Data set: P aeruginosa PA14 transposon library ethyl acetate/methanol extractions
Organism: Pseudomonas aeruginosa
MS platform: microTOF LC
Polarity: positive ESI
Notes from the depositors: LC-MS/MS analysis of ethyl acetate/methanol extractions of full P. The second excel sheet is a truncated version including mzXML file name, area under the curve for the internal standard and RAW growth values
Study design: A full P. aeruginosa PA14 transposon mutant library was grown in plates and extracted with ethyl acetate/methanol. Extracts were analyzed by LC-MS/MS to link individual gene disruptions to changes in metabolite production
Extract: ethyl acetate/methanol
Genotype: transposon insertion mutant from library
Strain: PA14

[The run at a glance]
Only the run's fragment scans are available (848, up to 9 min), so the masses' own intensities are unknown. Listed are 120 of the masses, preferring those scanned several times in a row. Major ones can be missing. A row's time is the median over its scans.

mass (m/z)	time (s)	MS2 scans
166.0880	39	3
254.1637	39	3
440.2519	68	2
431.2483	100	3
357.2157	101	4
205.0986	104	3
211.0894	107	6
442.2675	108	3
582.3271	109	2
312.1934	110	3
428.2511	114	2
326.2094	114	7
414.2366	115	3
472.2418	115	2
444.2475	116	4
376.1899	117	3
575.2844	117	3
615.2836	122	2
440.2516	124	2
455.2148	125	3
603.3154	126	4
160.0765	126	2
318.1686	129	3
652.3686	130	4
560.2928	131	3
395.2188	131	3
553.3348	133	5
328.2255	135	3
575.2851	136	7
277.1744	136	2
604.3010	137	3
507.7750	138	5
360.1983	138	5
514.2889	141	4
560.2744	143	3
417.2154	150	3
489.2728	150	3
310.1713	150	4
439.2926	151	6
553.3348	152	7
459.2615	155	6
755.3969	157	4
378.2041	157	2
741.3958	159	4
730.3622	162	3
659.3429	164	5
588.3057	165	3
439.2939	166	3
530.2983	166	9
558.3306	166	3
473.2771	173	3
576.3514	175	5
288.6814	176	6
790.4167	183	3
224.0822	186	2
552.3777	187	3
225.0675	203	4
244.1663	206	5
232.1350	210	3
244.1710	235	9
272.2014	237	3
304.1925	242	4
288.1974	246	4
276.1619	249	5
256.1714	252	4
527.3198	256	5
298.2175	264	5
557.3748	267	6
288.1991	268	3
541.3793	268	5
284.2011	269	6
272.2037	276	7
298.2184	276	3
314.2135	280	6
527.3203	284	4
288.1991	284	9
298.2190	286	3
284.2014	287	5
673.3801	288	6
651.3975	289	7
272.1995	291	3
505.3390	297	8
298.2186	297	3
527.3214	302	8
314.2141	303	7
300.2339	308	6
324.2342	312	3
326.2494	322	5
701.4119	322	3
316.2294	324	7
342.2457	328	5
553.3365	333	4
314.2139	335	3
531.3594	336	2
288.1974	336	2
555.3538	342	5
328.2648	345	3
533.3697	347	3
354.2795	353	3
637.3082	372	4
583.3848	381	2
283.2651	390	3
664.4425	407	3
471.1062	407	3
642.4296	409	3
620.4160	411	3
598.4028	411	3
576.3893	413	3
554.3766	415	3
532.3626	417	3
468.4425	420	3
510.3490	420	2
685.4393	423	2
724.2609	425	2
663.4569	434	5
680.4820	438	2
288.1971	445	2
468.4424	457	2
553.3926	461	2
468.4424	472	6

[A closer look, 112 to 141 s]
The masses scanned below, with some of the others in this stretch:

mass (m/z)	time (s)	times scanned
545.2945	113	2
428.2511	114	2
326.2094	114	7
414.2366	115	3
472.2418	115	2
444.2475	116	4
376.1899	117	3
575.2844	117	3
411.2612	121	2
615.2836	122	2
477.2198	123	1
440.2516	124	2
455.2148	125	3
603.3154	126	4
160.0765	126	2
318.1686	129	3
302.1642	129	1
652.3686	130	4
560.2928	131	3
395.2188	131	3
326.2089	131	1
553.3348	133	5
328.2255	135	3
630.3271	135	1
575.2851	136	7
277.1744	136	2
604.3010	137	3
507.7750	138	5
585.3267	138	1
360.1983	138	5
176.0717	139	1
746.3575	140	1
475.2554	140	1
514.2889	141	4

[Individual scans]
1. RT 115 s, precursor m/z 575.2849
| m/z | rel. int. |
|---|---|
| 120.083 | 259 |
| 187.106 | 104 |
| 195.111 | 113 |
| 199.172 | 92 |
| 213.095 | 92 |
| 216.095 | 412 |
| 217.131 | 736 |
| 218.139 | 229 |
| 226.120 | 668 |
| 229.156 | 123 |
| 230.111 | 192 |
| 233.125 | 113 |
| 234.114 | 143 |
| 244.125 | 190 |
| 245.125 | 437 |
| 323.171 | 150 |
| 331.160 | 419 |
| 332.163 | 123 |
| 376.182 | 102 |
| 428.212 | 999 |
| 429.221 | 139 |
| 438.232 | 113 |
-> [M+H]+ of C27H38N6O8; a weak lead is NC(=O)CCC(NC(=O)C1CCCN1C(=O)C1CCCN1C(=O)C(N)Cc1ccccc1)C(=O)NC(CO)C(=O)O or something close to it. Likely class: Polypeptides. This scan alone may not settle the call.
Assigned peaks: 199.172 = C12H23O2+; 233.125 = C8H17N4O4+; 234.114 = C13H16NO3+; 244.125 = C5H18N5O6+; 245.125 = C9H17N4O4+; 376.182 = C14H26N5O7+ (C13H13NO lost)

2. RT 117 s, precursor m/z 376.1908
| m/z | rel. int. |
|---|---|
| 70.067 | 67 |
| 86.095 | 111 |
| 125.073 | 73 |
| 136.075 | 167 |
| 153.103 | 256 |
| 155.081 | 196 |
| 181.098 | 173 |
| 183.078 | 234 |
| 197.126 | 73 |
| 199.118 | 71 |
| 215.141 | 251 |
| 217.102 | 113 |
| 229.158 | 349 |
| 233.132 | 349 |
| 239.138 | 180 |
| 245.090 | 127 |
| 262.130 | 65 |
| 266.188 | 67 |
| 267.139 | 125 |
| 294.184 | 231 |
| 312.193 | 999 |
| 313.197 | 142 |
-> Ion formula probably C16H30N3O5S+. This spectrum alone may not be enough to confirm it.
Assigned peaks: 70.067 = C4H8N+; 86.095 = C5H12N+; 136.075 = C8H10NO+; 153.103 = C8H13N2O+; 155.081 = C7H11N2O2+; 181.098 = C9H13N2O2+ (C7H17NO3S lost); 197.126 = C10H17N2O2+ (C6H13NO3S lost); 217.102 = C9H17N2O2S+ (C7H13NO3 lost); 233.132 = C10H21N2O2S+ (C6H9NO3 lost); 239.138 = C12H19N2O3+ (C4H11NO2S lost)

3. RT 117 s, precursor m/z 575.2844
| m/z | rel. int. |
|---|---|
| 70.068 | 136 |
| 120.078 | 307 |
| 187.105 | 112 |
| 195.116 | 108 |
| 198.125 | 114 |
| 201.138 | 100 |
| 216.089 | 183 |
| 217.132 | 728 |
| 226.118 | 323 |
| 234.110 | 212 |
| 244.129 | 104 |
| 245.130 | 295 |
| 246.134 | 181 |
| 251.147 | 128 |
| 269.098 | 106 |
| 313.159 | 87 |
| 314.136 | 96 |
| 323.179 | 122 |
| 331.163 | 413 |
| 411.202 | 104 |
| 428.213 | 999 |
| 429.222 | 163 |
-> [M+H]+ of C27H38N6O8; a weak lead is NC(=O)CCC(NC(=O)C1CCCN1C(=O)C1CCCN1C(=O)C(N)Cc1ccccc1)C(=O)NC(CO)C(=O)O or something close to it. Likely class: Polypeptides. This scan alone may not settle the call.
Assigned peaks: 195.116 = C15H15+; 201.138 = C13H17N2+; 216.089 = C10H10N5O+; 217.132 = C13H17N2O+; 226.118 = C10H16N3O3+; 244.129 = C10H18N3O4+

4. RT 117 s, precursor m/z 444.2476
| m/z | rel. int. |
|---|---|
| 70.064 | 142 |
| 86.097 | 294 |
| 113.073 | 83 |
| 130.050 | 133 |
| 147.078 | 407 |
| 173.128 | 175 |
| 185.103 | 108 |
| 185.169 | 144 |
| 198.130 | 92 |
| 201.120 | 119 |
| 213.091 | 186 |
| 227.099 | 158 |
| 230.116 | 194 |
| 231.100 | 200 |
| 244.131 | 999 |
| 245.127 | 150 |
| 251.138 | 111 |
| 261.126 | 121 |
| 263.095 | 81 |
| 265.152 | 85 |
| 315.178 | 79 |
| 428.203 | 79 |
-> Ion C19H34N5O7+, likely [M+H]+ of C19H33N5O7; structure open. This scan alone may not settle the call.
Chance of each structure for C19H33N5O7 [M+H]+: CC(C)C(NC(=O)C(N)C(C)O)C(=O)N1CCCC1C(=O)NC(CCC(N)=O)C(=O)O (in silico) 0.06; CCC(C)C(NC(=O)C(N)CO)C(=O)N1CCCC1C(=O)NC(CCC(N)=O)C(=O)O (in silico) 0.04; none of these 0.90
Assigned peaks: 70.064 = C4H8N+; 86.097 = C5H12N+; 130.050 = C5H8NO3+; 147.078 = C5H11N2O3+; 173.128 = C8H17N2O2+; 185.103 = C7H13N4O2+; 198.130 = C14H16N+; 213.091 = C14H13O2+; 227.099 = C5H15N4O6+; 230.116 = C14H16NO2+; 251.138 = C13H19N2O3+ (C6H15N3O4 lost)

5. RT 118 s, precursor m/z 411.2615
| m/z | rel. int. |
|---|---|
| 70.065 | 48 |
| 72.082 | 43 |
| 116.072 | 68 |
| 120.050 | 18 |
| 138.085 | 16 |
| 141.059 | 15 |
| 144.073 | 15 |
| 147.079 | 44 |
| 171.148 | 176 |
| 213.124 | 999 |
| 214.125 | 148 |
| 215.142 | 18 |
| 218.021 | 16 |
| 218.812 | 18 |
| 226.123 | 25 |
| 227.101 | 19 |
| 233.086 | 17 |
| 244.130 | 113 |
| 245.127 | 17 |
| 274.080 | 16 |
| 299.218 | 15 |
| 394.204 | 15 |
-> [M+H]+ of C20H34N4O5; a weak lead is CC(C)C(N)C(=O)NC(C(=O)N1CCCC1C(=O)N1CCCC1C(=O)O)C(C)C or something close to it. Likely class: Polypeptides.
Assigned peaks: 70.065 = C4H8N+; 72.082 = C4H10N+; 116.072 = C5H10NO2+; 147.079 = C10H11O+; 171.148 = C9H19N2O+; 213.124 = C10H17N2O3+ (C10H18N2O2 lost); 244.130 = C10H18N3O4+ (C10H17NO lost)

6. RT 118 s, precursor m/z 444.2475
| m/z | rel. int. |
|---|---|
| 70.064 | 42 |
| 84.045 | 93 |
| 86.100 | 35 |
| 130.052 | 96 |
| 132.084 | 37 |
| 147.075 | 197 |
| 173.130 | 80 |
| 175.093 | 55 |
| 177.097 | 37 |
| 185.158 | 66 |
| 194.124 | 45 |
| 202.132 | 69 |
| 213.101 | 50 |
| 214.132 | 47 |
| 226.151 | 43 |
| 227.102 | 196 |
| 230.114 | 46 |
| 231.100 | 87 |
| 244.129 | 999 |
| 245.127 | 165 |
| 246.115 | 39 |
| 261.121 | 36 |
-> Ion C19H34N5O7+, likely [M+H]+ of C19H33N5O7; structure open. This scan alone may not settle the call.
Chance of each structure for C19H33N5O7 [M+H]+: CC(C)C(NC(=O)C(N)C(C)O)C(=O)N1CCCC1C(=O)NC(CCC(N)=O)C(=O)O (in silico) 0.06; CCC(C)C(NC(=O)C(N)CO)C(=O)N1CCCC1C(=O)NC(CCC(N)=O)C(=O)O (in silico) 0.04; none of these 0.90
Assigned peaks: 70.064 = C4H8N+; 84.045 = C4H6NO+; 147.075 = C5H11N2O3+; 173.130 = C8H17N2O2+; 194.124 = C5H16N5O3+; 202.132 = C12H16N3+; 226.151 = C6H20N5O4+; 227.102 = C10H15N2O4+; 230.114 = C9H16N3O4+; 231.100 = C14H15O3+; 244.129 = C10H18N3O4+; 245.127 = C9H17N4O4+ (C10H17NO3 lost)

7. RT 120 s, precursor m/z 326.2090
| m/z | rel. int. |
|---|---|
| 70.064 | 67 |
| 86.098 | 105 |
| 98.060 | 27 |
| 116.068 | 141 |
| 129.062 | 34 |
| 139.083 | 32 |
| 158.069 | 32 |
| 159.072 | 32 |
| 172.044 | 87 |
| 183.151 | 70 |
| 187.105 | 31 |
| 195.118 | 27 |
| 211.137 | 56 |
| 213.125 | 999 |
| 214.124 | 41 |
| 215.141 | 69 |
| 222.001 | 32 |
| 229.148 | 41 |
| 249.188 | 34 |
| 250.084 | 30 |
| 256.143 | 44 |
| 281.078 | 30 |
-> Ion formula probably C16H28N3O4+.
Chance of each structure for C16H27N3O4 [M+H]+: Ile-Pro-Pro, CCC(C)C(N)C(=O)N1CCCC1C(=O)N1CCCC1C(=O)O 0.39; Leu-Pro-Pro, CC(C)CC(N)C(=O)N1CCCC1C(=O)N1CCCC1C(=O)O 0.12; none of these 0.49
Assigned peaks: 70.064 = C4H8N+; 183.151 = C10H19N2O+ (C6H9NO3 lost); 214.124 = C14H16NO+; 256.143 = C15H18N3O+

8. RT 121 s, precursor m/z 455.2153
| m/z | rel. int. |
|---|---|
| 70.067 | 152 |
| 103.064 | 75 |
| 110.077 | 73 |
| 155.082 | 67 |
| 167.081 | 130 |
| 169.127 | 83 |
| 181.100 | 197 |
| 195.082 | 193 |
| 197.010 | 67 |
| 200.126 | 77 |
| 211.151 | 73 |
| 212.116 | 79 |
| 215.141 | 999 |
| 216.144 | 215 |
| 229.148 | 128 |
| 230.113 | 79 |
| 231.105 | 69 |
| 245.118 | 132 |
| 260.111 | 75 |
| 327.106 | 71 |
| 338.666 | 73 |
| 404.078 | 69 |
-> Ion C20H31N4O8+, likely [M+H]+ of C20H30N4O8; structure open. This scan alone may not settle the call.
Chance of each structure for C20H30N4O8 [M+H]+: CC(C)C(NC(=O)C1CCCN1C(=O)C(CCC(=O)O)NC(=O)C1CCC(=O)N1)C(=O)O (in silico) 0.13; none of these 0.87
Assigned peaks: 70.067 = C4H8N+; 155.082 = C7H11N2O2+; 167.081 = C8H11N2O2+; 181.100 = C14H13+; 195.082 = C14H11O+; 197.010 = C8H5O6+; 212.116 = C13H14N3+; 230.113 = C9H16N3O4+; 245.118 = C15H17O3+; 327.106 = C15H19O8+ (C5H12N4 lost)

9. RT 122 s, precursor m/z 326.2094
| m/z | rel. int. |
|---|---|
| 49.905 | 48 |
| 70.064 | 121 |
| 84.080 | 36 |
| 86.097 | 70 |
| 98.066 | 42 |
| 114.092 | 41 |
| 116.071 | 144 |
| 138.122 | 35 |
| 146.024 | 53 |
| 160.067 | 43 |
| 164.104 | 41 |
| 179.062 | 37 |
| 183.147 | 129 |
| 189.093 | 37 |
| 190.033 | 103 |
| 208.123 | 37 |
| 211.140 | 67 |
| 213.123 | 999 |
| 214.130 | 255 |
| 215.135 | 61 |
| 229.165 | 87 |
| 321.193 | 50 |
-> [M+H]+ of C16H27N3O4; a weak lead is Ile-Pro-Pro, CCC(C)C(N)C(=O)N1CCCC1C(=O)N1CCCC1C(=O)O or something close to it. Likely class: Polypeptides.
Chance of each structure for C16H27N3O4 [M+H]+: Ile-Pro-Pro, CCC(C)C(N)C(=O)N1CCCC1C(=O)N1CCCC1C(=O)O 0.33; Leu-Pro-Pro, CC(C)CC(N)C(=O)N1CCCC1C(=O)N1CCCC1C(=O)O 0.30; none of these 0.37
Assigned peaks: 70.064 = C4H8N+; 86.097 = C5H12N+; 114.092 = C6H12NO+; 116.071 = C5H10NO2+; 164.104 = C5H14N3O3+ (C11H14O lost); 213.123 = C10H17N2O3+ (C6H11NO lost)

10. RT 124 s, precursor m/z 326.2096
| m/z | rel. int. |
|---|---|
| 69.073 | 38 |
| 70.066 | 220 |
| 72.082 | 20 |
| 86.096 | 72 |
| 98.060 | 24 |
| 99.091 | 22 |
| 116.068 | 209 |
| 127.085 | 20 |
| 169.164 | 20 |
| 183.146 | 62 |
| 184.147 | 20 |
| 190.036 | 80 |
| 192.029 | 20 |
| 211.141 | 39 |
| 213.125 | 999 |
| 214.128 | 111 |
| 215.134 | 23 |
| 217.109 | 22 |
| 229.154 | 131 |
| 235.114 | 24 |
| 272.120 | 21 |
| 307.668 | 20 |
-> [M+H]+ of C16H27N3O4; a weak lead is Ile-Pro-Pro, CCC(C)C(N)C(=O)N1CCCC1C(=O)N1CCCC1C(=O)O or something close to it. Likely class: Polypeptides.
Chance of each structure for C16H27N3O4 [M+H]+: Ile-Pro-Pro, CCC(C)C(N)C(=O)N1CCCC1C(=O)N1CCCC1C(=O)O 0.34; Leu-Pro-Pro, CC(C)CC(N)C(=O)N1CCCC1C(=O)N1CCCC1C(=O)O 0.30; none of these 0.36
Assigned peaks: 70.066 = C4H8N+; 86.096 = C5H12N+; 229.154 = C11H21N2O3+ (C5H7NO lost)

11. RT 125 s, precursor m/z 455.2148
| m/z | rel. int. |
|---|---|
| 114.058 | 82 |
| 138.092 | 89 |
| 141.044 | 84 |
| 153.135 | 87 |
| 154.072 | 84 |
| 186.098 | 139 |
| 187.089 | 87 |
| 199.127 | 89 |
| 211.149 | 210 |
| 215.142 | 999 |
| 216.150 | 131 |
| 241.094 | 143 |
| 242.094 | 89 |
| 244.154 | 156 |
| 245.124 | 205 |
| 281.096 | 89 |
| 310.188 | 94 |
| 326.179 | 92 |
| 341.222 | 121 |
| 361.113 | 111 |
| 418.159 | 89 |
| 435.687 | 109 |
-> Ion C20H31N4O8+, likely [M+H]+ of C20H30N4O8; structure open. This scan alone may not settle the call.
Chance of each structure for C20H30N4O8 [M+H]+: CC(C)C(NC(=O)C1CCCN1C(=O)C(CCC(=O)O)NC(=O)C1CCC(=O)N1)C(=O)O (in silico) 0.13; none of these 0.87
Assigned peaks: 138.092 = C8H12NO+; 141.044 = C9H5N2+; 154.072 = C4H12NO5+; 187.089 = C11H11N2O+; 211.149 = C16H19+; 216.150 = C13H18N3+; 244.154 = C12H22NO4+; 245.124 = C9H17N4O4+; 281.096 = C9H17N2O8+ (C11H14N2 lost); 341.222 = C16H29N4O4+ (C4H2O4 lost)

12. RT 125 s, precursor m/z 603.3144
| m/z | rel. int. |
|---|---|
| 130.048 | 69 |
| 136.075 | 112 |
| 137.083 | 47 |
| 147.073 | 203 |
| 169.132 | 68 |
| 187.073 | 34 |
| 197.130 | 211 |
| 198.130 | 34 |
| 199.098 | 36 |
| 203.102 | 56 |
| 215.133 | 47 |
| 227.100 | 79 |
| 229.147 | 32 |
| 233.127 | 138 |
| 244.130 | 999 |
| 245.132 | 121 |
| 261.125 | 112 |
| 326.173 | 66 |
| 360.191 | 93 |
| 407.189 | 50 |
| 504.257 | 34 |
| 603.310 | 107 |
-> Likely CC(C)C(N)C(=O)N1CCCC1C(=O)NC(Cc1ccc(O)cc1)C(=O)N1CCCC1C(=O)NC(CCC(N)=O)C(=O)O or a close isomer (C29H42N6O8, [M+H]+). Likely class: Polypeptides.
Assigned peaks: 136.075 = C8H10NO+; 169.132 = C9H17N2O+; 227.100 = C5H15N4O6+; 233.127 = C13H17N2O2+; 244.130 = C10H18N3O4+; 603.310 = precursor

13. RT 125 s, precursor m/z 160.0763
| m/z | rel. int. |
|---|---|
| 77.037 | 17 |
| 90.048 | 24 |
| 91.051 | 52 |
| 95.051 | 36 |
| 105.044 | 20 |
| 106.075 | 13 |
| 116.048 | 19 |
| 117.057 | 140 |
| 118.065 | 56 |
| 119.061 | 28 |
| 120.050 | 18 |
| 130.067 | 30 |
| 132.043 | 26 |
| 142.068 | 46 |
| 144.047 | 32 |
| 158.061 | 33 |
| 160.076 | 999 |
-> [M+H]+ of C10H9NO; a weak lead is Hydroxymethylquinoline, Cc1cc(O)c2ccccc2n1 or something close to it. Likely class: Quinolines and derivatives. This scan alone may not settle the call.
Chance of each structure: Hydroxymethylquinoline, Cc1cc(O)c2ccccc2n1 as [M+H]+ 0.45; Echinopsine, C[n+]1ccc(O)c2ccccc21 as [M+H]+ 0.05; 1-methyl-2-quinolinone, C[n+]1c(O)ccc2ccccc21 as [M+H]+ 0.04; none of these 0.46
Assigned peaks: 77.037 = C6H5+ (C4H5NO lost); 95.051 = C6H7O+ (C4H3N lost); 116.048 = C8H6N+ (C2H4O lost); 118.065 = C8H8N+ (C2H2O lost); 132.043 = C8H6NO+ (C2H4 lost); 160.076 = precursor

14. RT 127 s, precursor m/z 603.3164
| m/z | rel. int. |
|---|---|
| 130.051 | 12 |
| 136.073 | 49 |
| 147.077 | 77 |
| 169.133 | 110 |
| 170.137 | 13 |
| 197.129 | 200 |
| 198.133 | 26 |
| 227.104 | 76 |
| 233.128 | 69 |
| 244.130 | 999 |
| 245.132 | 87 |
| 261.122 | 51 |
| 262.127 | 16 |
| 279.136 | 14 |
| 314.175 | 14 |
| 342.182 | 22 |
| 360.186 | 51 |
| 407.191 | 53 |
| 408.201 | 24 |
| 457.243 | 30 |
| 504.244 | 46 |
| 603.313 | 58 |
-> Likely CC(C)C(N)C(=O)N1CCCC1C(=O)NC(Cc1ccc(O)cc1)C(=O)N1CCCC1C(=O)NC(CCC(N)=O)C(=O)O or a close isomer (C29H42N6O8, [M+H]+). Likely class: Polypeptides.
Assigned peaks: 147.077 = C5H11N2O3+; 169.133 = C9H17N2O+; 197.129 = C10H17N2O2+; 233.128 = C13H17N2O2+; 360.186 = C14H26N5O6+; 504.244 = C24H34N5O7+ (C5H9NO lost); 603.313 = precursor

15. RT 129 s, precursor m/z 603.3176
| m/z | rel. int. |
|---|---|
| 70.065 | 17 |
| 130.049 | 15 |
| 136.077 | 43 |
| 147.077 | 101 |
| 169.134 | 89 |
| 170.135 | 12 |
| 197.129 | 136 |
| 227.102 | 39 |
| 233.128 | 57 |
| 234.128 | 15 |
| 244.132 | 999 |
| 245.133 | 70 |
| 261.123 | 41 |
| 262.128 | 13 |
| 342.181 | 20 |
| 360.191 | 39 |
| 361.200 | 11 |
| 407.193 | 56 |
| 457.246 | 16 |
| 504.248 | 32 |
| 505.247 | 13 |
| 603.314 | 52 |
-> Likely CC(C)C(N)C(=O)N1CCCC1C(=O)NC(Cc1ccc(O)cc1)C(=O)N1CCCC1C(=O)NC(CCC(N)=O)C(=O)O or a close isomer (C29H42N6O8, [M+H]+). Likely class: Polypeptides.
Assigned peaks: 136.077 = C8H10NO+; 147.077 = C5H11N2O3+; 169.134 = C9H17N2O+; 197.129 = C10H17N2O2+; 233.128 = C13H17N2O2+; 261.123 = C14H17N2O3+; 603.314 = precursor

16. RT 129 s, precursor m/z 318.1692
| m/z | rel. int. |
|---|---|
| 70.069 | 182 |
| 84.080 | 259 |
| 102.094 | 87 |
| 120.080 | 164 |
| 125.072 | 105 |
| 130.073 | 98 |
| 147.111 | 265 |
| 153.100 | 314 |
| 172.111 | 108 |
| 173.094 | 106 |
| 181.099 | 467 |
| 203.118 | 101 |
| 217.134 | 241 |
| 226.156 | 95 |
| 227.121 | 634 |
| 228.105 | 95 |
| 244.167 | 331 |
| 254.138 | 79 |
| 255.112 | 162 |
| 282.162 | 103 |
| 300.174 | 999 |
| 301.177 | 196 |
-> Ion formula probably C18H24NO4+. This scan alone may not settle the call. Much of the strong signal is not assigned to this ion.

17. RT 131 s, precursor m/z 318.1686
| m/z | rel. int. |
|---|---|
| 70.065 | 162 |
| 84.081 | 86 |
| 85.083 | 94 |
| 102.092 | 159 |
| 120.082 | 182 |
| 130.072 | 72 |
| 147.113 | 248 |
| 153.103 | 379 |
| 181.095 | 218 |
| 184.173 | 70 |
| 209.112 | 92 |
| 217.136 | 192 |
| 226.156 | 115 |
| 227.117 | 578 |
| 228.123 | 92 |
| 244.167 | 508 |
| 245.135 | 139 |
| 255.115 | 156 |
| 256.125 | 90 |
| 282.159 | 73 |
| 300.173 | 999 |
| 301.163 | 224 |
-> Ion formula probably C18H24NO4+. This scan alone may not settle the call. Much of the strong signal is not assigned to this ion.

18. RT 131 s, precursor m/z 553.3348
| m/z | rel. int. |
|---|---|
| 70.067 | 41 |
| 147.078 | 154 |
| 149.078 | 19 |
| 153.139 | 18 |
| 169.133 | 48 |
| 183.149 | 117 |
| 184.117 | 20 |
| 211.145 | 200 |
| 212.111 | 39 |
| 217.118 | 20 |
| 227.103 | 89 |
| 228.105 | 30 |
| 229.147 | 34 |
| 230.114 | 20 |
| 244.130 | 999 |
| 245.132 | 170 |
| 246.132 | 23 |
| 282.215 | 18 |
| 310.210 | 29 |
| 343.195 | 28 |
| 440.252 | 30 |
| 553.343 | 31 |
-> [M+H]+ of C26H44N6O7; a weak lead is CC(C)CC(N)C(=O)N1CCCC1C(=O)NC(C(=O)N1CCCC1C(=O)NC(CCC(N)=O)C(=O)O)C(C)C or something close to it.
Assigned peaks: 169.133 = C9H17N2O+; 183.149 = C10H19N2O+; 211.145 = C11H19N2O2+; 244.130 = C10H18N3O4+

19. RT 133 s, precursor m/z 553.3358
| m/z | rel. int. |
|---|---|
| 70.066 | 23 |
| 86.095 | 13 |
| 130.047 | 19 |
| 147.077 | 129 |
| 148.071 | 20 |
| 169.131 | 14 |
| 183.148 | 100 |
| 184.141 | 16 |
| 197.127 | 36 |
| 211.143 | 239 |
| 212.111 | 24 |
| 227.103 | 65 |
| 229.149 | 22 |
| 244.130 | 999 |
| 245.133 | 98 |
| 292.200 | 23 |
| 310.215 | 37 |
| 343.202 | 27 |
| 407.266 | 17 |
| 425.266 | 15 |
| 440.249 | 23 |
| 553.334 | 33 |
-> [M+H]+ of C26H44N6O7; a weak lead is CC(C)CC(N)C(=O)N1CCCC1C(=O)NC(C(=O)N1CCCC1C(=O)NC(CCC(N)=O)C(=O)O)C(C)C or something close to it.
Assigned peaks: 147.077 = C5H11N2O3+; 183.148 = C10H19N2O+; 211.143 = C11H19N2O2+; 244.130 = C10H18N3O4+; 553.334 = precursor

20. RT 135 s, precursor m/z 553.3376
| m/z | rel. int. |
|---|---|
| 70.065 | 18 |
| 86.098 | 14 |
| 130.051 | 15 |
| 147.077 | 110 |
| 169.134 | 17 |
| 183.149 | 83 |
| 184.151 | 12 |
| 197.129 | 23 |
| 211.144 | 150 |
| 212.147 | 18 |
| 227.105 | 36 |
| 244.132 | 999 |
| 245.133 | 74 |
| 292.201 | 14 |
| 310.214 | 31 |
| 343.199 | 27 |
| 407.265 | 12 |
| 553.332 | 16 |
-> [M+H]+ of C26H44N6O7; a weak lead is CC(C)CC(N)C(=O)N1CCCC1C(=O)NC(C(=O)N1CCCC1C(=O)NC(CCC(N)=O)C(=O)O)C(C)C or something close to it.
Assigned peaks: 147.077 = C5H11N2O3+; 183.149 = C10H19N2O+; 211.144 = C11H19N2O2+; 553.332 = precursor

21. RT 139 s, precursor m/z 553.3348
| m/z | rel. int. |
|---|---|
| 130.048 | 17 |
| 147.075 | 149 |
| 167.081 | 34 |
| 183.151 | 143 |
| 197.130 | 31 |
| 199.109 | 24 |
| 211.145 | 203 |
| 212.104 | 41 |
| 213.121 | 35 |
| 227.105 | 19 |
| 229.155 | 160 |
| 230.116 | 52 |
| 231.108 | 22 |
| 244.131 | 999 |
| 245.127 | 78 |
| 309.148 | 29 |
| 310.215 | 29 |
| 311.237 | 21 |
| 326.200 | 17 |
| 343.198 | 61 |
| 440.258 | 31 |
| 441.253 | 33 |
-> [M+H]+ of C26H44N6O7; a weak lead is CC(C)CC(N)C(=O)N1CCCC1C(=O)NC(C(=O)N1CCCC1C(=O)NC(CCC(N)=O)C(=O)O)C(C)C or something close to it.
Assigned peaks: 147.075 = C5H11N2O3+; 183.151 = C10H19N2O+; 211.145 = C11H19N2O2+; 212.104 = C9H14N3O3+; 229.155 = C11H21N2O3+; 245.127 = C14H17N2O2+

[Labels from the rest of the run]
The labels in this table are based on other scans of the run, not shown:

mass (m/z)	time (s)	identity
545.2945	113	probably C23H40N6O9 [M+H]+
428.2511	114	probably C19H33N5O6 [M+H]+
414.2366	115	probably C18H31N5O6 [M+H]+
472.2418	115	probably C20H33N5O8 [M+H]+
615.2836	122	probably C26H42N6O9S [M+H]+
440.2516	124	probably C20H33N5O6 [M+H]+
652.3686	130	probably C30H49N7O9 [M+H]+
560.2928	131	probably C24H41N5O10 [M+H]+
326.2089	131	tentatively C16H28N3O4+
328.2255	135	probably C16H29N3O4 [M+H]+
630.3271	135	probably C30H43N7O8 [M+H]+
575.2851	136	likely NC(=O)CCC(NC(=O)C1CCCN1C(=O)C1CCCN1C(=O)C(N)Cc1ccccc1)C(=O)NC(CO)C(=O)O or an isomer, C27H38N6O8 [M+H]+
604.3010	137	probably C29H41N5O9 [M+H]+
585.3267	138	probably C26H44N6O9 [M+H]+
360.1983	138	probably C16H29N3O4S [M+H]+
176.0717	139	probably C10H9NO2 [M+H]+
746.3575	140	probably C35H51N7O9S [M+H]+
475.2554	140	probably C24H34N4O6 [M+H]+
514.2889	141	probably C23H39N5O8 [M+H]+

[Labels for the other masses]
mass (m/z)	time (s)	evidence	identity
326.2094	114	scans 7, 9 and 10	tentatively Ile-Pro-Pro or an isomer, C16H27N3O4 [M+H]+
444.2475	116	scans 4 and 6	probably C19H33N5O7 [M+H]+
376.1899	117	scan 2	tentatively C16H30N3O5S+
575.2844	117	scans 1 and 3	tentatively NC(=O)CCC(NC(=O)C1CCCN1C(=O)C1CCCN1C(=O)C(N)Cc1ccccc1)C(=O)NC(CO)C(=O)O or an isomer, C27H38N6O8 [M+H]+
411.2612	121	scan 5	tentatively CC(C)C(N)C(=O)NC(C(=O)N1CCCC1C(=O)N1CCCC1C(=O)O)C(C)C or an isomer, C20H34N4O5 [M+H]+
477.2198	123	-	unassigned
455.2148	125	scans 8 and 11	probably C20H30N4O8 [M+H]+
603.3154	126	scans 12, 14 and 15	likely CC(C)C(N)C(=O)N1CCCC1C(=O)NC(Cc1ccc(O)cc1)C(=O)N1CCCC1C(=O)NC(CCC(N)=O)C(=O)O or an isomer, C29H42N6O8 [M+H]+
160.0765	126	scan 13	tentatively Hydroxymethylquinoline or an isomer, C10H9NO [M+H]+
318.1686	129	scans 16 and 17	tentatively C18H24NO4+ (the spectrum may be mixed)
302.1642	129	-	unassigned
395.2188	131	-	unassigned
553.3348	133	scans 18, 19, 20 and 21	tentatively CC(C)CC(N)C(=O)N1CCCC1C(=O)NC(C(=O)N1CCCC1C(=O)NC(CCC(N)=O)C(=O)O)C(C)C or an isomer, C26H44N6O7 [M+H]+
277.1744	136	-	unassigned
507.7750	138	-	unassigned